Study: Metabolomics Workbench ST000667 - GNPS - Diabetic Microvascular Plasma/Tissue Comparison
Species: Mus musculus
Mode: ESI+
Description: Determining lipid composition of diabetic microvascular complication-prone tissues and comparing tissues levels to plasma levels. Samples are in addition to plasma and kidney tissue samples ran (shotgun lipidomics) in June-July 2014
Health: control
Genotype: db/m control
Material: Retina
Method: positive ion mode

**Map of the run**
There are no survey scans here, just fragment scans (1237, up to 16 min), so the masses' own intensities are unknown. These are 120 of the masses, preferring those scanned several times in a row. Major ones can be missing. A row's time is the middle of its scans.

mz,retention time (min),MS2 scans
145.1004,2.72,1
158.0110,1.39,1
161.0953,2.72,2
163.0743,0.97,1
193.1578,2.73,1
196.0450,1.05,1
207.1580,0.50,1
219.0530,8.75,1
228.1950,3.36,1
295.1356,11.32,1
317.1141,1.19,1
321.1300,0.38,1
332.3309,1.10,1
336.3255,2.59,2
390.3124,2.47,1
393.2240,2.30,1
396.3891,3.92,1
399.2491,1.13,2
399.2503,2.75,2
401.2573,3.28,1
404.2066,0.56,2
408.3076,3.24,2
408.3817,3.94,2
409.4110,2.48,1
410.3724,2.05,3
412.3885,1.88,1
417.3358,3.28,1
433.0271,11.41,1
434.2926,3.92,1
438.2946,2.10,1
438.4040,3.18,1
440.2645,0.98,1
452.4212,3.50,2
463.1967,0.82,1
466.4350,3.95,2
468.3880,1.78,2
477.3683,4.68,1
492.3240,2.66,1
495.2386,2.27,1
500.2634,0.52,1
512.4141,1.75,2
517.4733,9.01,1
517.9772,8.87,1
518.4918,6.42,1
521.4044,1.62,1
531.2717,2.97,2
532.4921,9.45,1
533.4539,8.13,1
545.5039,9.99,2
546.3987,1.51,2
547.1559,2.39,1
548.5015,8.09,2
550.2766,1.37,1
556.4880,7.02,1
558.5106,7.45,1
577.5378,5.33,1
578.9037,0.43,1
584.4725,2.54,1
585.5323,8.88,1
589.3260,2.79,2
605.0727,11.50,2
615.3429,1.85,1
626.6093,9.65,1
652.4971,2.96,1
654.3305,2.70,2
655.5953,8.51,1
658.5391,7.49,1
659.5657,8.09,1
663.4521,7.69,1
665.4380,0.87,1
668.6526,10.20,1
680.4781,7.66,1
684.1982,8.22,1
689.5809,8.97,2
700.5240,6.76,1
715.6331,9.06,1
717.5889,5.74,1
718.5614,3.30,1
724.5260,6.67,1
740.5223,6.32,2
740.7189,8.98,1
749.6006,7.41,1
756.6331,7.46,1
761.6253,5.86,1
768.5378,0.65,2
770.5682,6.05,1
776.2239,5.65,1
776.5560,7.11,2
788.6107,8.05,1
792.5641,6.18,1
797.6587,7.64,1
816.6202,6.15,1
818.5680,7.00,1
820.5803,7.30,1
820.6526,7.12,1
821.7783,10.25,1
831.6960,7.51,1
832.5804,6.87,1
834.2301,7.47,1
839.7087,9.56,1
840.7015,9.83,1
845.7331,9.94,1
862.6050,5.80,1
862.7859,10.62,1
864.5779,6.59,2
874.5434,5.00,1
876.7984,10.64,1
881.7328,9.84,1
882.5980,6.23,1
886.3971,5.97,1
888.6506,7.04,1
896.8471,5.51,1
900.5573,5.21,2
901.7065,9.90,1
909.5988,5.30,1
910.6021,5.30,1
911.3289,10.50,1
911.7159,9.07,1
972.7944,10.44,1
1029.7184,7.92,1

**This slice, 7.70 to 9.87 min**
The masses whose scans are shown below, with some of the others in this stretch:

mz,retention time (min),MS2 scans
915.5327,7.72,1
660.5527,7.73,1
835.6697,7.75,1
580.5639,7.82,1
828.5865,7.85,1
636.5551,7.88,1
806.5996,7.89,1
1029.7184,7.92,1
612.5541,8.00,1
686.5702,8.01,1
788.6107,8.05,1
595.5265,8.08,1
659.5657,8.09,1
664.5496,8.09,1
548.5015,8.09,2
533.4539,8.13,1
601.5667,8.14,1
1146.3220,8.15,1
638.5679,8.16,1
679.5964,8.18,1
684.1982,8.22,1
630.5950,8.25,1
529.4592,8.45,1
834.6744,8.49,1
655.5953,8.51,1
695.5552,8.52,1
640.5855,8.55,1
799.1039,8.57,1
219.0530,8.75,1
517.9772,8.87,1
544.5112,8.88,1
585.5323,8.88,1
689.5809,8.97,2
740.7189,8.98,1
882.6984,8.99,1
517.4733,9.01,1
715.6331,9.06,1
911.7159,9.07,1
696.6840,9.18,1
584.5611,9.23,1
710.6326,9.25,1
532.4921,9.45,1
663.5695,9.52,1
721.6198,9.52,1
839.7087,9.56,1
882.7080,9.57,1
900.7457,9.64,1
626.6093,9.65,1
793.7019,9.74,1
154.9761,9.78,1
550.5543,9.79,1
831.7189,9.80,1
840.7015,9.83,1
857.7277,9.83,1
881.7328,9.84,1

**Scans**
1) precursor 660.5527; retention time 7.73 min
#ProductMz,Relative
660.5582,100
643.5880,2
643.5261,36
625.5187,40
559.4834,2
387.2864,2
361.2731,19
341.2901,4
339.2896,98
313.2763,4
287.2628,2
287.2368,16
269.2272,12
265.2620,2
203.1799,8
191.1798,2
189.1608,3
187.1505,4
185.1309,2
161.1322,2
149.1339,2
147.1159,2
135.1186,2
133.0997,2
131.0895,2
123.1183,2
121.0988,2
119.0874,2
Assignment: Lipid: DG 18:1_20:4 (C41H70O5, [M+NH4]+).
Assigned peaks:
m/z 203.1799 C15H23+
m/z 269.2272 C20H29+
m/z 287.2368 C20H31O+
m/z 339.2896 C21H39O3+
m/z 361.2731 C23H37O3+
m/z 625.5187 C41H69O4+ (loss of H2O + NH3)
m/z 643.5261 C41H71O5+ (loss of NH3)
m/z 660.5582 precursor

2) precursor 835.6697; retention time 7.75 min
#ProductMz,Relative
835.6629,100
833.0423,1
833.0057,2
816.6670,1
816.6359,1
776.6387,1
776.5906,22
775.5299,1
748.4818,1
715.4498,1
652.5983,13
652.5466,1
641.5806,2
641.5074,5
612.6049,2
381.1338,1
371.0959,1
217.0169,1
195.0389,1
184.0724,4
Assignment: [M+Na]+ of SM 42:2;O2, C47H93N2O6P. Confidence 0.91.
Assigned peaks:
m/z 776.5906 C44H84NNaO6P+ (loss of C3H9N)
m/z 835.6629 precursor

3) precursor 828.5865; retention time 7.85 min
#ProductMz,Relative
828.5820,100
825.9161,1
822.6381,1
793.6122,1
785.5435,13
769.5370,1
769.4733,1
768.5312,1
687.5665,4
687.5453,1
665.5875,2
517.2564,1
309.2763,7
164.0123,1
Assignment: Likely the lipid PE O-42:6 (C47H84NO7P, [M+Na]+). Another ion of the same compound would help confirm this. Confidence 0.73.
Assigned peaks:
m/z 309.2763 C18H38NaO2+
m/z 665.5875 C45H77O3+
m/z 687.5665 C45H76NaO3+
m/z 768.5312 C44H76NNaO6P+ (loss of C3H8O)
m/z 785.5435 C45H79NaO7P+ (loss of C2H5N)
m/z 828.5820 precursor

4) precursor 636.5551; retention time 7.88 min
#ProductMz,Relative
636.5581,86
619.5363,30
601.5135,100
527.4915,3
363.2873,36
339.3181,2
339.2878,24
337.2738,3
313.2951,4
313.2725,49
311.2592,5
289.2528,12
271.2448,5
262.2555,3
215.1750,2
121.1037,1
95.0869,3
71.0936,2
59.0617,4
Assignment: [M+NH4]+ of DG 36:3, C39H70O5 (rule-based lipid annotation).
Assigned peaks:
m/z 289.2528 C20H33O+
m/z 311.2592 C19H35O3+
m/z 313.2725 C19H37O3+
m/z 339.2878 C21H39O3+
m/z 363.2873 C23H39O3+
m/z 636.5581 precursor

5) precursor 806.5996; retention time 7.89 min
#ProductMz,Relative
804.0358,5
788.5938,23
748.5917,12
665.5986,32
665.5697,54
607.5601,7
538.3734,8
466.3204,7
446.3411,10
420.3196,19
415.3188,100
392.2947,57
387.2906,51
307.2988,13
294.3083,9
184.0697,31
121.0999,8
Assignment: Elutes with scan 3, and the two masses fit one molecule, C47H84NO7P, as [M+Na]+ there and [M+H]+ here. That would make the ion C47H85NO7P+.
Assigned peaks:
m/z 307.2988 C21H39O+
m/z 387.2906 C25H39O3+
m/z 392.2947 C27H38NO+
m/z 415.3188 C27H43O3+
m/z 446.3411 C24H49NO4P+
m/z 665.5986 C42H82O3P+
m/z 788.5938 C47H83NO6P+ (loss of H2O)

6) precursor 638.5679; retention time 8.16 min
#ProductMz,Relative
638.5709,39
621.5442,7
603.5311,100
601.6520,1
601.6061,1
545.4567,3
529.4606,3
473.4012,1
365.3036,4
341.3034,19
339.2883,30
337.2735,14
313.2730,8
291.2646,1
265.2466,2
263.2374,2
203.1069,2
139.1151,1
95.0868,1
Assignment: DG 36:2, C39H72O5, [M+NH4]+; diacylglycerol by its class-specific fragments.
Assigned peaks:
m/z 313.2730 C19H37O3+
m/z 337.2735 C21H37O3+
m/z 339.2883 C21H39O3+
m/z 341.3034 C21H41O3+
m/z 365.3036 C23H41O3+
m/z 603.5311 C39H71O4+ (loss of H2O + NH3)
m/z 621.5442 C39H73O5+ (loss of NH3)
m/z 638.5709 precursor

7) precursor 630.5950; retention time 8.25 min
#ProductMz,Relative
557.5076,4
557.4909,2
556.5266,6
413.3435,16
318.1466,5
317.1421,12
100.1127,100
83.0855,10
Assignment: Small ions: 100.1127 C6H14N+, 83.0855 C6H11+.

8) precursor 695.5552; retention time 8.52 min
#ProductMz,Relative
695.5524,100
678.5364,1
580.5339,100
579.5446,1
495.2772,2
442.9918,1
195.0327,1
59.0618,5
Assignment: Likely inorganic or metal-containing ion. Confidence 0.65.

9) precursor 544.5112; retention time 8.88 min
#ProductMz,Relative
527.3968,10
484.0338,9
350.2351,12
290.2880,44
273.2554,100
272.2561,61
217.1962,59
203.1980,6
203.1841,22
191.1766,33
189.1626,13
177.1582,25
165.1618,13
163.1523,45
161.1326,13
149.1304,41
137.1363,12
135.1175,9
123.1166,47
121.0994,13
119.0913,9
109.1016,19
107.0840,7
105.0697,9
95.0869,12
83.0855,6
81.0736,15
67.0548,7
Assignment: Small ions: 161.1326 C12H17+, 135.1175 C10H15+, 123.1166 C9H15+, 109.1016 C8H13+, 105.0697 C8H9+, 83.0855 C6H11+, 67.0548 C5H7+.

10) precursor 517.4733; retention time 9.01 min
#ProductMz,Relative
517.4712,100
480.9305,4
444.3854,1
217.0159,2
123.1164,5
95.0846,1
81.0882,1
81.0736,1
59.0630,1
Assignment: Small ions: 123.1164 C9H15+, 95.0846 C7H11+.

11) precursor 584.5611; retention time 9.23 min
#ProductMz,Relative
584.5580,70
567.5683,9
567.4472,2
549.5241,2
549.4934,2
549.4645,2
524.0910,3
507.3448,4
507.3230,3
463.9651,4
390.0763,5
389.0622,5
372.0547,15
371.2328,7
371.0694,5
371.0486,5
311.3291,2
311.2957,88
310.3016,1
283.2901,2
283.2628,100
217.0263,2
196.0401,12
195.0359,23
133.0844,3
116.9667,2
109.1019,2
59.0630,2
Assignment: Best ion formula, uncertain: C36H74NO4+. Confidence 0.70.
Assigned peaks:
m/z 283.2628 C18H35O2+
m/z 311.2957 C20H39O2+
m/z 584.5580 precursor

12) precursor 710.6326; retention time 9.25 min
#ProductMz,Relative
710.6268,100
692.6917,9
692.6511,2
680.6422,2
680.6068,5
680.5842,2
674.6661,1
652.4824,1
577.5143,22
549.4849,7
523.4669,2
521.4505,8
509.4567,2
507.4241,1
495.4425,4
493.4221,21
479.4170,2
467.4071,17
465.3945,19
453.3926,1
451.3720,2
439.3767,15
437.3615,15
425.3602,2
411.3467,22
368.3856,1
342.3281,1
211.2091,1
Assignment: C43H84NO6+; most likely C43H80O6 as [M+NH4]+. No structure assigned. Confidence 0.96. Class: Glycerolipids.
Assigned peaks:
m/z 411.3467 C25H47O4+
m/z 425.3602 C26H49O4+
m/z 437.3615 C27H49O4+
m/z 439.3767 C27H51O4+
m/z 453.3926 C28H53O4+
m/z 465.3945 C29H53O4+
m/z 467.4071 C29H55O4+
m/z 493.4221 C31H57O4+
m/z 495.4425 C31H59O4+
m/z 509.4567 C32H61O4+
m/z 549.4849 C35H65O4+
m/z 680.5842 C41H78NO6+ (loss of C2H6)
m/z 710.6268 precursor

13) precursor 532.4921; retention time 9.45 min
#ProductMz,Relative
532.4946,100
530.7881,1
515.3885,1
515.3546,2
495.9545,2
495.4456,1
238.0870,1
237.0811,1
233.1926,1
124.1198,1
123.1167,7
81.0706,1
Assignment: Small ions: 123.1167 C9H15+, 81.0706 C6H9+.

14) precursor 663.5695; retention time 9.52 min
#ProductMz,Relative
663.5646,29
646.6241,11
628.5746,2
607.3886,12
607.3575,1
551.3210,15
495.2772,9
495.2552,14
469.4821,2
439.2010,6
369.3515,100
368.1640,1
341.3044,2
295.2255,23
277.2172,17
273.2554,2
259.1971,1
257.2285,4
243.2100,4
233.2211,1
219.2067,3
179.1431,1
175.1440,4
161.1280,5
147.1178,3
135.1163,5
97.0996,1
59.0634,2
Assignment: C45H75O3+; most likely C45H74O3 as [M+H]+. No structure assigned. Confidence 0.91. Class: Steroids and steroid derivatives.
Assigned peaks:
m/z 135.1163 C10H15+
m/z 243.2100 C18H27+
m/z 277.2172 C18H29O2+
m/z 295.2255 C18H31O3+
m/z 369.3515 C27H45+
m/z 663.5646 precursor

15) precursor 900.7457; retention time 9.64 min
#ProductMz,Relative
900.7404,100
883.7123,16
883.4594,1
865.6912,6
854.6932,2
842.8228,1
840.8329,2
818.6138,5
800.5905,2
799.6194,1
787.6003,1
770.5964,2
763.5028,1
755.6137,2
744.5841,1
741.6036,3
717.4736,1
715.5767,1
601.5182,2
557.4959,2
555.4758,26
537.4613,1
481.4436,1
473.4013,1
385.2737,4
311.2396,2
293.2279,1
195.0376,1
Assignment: Best ion formula, uncertain: C59H98NO5+.
Assigned peaks:
m/z 385.2737 C25H37O3+
m/z 555.4758 C37H63O3+
m/z 601.5182 C39H69O4+
m/z 741.6036 C50H79NO3+•
m/z 799.6194 C53H83O5+
m/z 883.7123 C59H95O5+ (loss of NH3)
m/z 900.7404 precursor

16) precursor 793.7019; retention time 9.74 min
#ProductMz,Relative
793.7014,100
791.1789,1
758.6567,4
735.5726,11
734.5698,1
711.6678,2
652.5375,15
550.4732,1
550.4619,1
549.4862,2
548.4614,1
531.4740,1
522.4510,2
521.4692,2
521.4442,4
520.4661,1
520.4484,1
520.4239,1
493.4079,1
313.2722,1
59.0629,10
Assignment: Composition C48H93N2O6+; not identified further. Another ion of the same compound would help confirm this.

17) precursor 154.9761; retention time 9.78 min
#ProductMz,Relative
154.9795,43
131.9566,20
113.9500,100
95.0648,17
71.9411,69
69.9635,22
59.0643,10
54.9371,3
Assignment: Likely inorganic or metal-containing ion. Confidence 0.80.

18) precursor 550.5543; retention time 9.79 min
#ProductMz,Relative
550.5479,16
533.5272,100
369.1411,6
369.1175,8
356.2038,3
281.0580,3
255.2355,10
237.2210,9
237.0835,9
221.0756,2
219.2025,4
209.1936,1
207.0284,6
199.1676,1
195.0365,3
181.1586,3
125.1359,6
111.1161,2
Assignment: Composition C36H72NO2+; not identified further. Confidence 0.98.
Assigned peaks:
m/z 237.2210 C16H29O+
m/z 533.5272 C36H69O2+ (loss of NH3)

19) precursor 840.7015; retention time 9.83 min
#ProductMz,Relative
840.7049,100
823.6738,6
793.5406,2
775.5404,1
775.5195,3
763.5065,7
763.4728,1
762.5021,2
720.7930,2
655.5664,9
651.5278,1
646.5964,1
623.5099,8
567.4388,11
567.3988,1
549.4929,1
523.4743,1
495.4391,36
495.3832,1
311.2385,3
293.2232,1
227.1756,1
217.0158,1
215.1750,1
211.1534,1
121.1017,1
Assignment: Composition C53H94NO6+; not identified further. Confidence 0.98. Class: Glycerolipids.
Assigned peaks:
m/z 495.4391 C31H59O4+
m/z 567.4388 C37H59O4+
m/z 623.5099 C37H69NO6+•
m/z 655.5664 C43H75O4+
m/z 840.7049 precursor

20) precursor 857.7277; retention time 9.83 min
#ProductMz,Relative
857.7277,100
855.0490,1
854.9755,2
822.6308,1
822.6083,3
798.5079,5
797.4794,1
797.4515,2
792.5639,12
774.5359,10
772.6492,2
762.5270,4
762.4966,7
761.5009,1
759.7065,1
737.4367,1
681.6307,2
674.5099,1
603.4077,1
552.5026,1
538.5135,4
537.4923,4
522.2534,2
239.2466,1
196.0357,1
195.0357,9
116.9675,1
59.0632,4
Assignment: Best ion formula, uncertain: C53H97N2O6+. Another ion of the same compound would help confirm this.

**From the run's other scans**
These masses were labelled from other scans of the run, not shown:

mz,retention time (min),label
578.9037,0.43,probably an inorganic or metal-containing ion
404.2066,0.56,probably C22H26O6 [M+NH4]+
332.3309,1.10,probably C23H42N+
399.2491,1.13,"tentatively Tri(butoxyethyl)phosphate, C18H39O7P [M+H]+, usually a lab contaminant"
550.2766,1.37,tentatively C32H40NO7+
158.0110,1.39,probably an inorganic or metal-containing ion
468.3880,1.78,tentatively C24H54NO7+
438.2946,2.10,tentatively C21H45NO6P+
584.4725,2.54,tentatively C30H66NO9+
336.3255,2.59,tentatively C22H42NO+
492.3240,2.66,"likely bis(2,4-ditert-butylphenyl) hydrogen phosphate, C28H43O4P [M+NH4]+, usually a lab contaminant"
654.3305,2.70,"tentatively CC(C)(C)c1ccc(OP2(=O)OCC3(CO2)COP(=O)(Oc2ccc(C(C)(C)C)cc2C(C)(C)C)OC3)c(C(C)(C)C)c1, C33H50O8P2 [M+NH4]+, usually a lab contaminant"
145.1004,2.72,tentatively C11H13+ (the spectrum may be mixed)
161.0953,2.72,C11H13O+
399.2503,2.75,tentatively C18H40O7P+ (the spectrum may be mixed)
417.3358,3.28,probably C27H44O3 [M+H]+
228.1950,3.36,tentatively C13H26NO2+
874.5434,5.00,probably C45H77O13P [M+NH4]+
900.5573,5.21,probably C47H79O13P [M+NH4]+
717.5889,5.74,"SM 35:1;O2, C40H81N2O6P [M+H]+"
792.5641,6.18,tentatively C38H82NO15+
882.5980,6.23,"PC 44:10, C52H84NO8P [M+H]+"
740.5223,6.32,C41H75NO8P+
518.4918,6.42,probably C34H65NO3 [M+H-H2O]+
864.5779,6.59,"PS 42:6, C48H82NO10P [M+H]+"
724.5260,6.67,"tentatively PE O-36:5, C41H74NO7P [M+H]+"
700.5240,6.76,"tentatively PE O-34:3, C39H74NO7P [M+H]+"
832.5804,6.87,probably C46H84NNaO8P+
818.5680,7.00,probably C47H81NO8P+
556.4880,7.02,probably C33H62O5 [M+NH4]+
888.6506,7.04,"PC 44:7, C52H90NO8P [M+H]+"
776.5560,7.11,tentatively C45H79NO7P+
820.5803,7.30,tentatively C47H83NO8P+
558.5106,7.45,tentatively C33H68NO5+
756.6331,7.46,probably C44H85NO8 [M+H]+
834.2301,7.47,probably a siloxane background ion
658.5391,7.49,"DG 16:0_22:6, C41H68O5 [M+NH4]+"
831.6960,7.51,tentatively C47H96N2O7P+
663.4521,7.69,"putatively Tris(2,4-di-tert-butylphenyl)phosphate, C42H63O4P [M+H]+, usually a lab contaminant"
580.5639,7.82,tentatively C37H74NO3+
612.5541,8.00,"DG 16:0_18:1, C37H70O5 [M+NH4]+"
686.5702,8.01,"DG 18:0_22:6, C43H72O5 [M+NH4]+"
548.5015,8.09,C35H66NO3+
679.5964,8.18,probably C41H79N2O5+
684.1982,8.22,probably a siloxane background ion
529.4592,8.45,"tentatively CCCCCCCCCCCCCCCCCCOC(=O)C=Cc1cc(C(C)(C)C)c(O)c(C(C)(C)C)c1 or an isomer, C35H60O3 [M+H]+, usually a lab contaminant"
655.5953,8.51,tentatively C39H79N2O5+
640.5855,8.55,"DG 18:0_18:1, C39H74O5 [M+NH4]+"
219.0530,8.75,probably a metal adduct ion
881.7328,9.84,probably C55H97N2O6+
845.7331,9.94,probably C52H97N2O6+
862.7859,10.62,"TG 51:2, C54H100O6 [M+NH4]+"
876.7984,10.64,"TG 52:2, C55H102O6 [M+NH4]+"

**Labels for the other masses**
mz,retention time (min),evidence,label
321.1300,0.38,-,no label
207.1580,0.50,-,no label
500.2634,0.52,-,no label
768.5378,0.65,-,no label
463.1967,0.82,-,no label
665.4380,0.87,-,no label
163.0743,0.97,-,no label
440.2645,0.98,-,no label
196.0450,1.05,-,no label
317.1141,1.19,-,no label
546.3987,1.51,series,"likely a PEG-type polymer or detergent, one of a series with steps of C2H4O"
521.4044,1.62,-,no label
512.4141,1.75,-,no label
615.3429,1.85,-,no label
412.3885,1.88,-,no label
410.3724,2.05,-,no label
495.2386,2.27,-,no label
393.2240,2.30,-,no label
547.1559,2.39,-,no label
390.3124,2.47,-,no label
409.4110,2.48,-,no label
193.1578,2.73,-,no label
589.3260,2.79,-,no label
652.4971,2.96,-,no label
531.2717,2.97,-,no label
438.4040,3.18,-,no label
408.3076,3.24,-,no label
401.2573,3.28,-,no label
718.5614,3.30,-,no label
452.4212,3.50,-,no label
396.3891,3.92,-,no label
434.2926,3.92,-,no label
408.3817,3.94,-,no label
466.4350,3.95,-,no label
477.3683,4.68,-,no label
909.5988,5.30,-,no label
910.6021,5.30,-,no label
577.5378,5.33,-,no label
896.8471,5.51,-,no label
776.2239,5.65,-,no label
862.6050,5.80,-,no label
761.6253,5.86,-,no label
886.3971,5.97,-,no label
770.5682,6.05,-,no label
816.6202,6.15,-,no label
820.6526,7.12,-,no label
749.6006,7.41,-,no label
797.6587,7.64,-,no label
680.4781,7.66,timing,"probably [M+NH4]+ of the molecule that gives 663.4521 (putatively Tris(2,4-di-tert-butylphenyl)phosphate), usually a lab contaminant"
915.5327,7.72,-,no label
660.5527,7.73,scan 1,"DG 18:1_20:4, C41H70O5 [M+NH4]+"
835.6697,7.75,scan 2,"SM 42:2;O2, C47H93N2O6P [M+Na]+"
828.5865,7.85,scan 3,"likely PE O-42:6, C47H84NO7P [M+Na]+"
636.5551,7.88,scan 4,"DG 36:3, C39H70O5 [M+NH4]+"
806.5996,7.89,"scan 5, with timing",probably [M+H]+ of the molecule that gives 828.5865 (likely PE O-42:6)
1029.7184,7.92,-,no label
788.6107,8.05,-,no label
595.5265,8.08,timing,probably [M+H]+ of the molecule that gives 612.5541 (DG 16:0_18:1)
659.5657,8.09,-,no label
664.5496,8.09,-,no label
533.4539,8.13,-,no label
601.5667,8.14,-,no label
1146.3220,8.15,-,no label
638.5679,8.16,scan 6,"DG 36:2, C39H72O5 [M+NH4]+"
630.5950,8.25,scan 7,no label
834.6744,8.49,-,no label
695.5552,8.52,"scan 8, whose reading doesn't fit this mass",no label
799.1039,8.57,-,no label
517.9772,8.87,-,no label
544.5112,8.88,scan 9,no label
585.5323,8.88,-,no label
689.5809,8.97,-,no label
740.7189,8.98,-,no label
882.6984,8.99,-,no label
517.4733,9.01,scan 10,no label
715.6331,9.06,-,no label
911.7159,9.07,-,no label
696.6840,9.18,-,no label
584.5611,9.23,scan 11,tentatively C36H74NO4+
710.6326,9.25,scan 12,probably C43H80O6 [M+NH4]+
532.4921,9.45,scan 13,no label
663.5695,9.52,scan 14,probably C45H74O3 [M+H]+
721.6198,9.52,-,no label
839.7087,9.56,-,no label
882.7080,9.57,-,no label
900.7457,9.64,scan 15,tentatively C59H98NO5+
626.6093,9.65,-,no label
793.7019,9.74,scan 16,probably C48H93N2O6+
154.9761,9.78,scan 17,probably an inorganic or metal-containing ion
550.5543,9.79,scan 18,C36H72NO2+
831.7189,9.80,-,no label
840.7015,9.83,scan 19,C53H94NO6+
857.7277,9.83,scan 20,tentatively C53H97N2O6+
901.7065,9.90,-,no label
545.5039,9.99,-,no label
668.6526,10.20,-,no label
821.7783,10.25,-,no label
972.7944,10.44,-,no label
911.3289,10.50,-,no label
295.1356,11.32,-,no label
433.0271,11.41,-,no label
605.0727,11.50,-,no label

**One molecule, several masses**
- At 7.69 min, 2 masses probably come from one molecule, putatively Tris(2,4-di-tert-butylphenyl)phosphate (C42H63O4P), usually a lab contaminant: 663.4521 [M+H]+ and 680.4781 [M+NH4]+.
- At 7.85 min, 2 masses probably come from one molecule, likely PE O-42:6 (C47H84NO7P): 828.5865 [M+Na]+ and 806.5996 [M+H]+.
- At 8.00 min, 2 masses probably come from one molecule, DG 16:0_18:1 (C37H70O5): 612.5541 [M+NH4]+ and 595.5265 [M+H]+.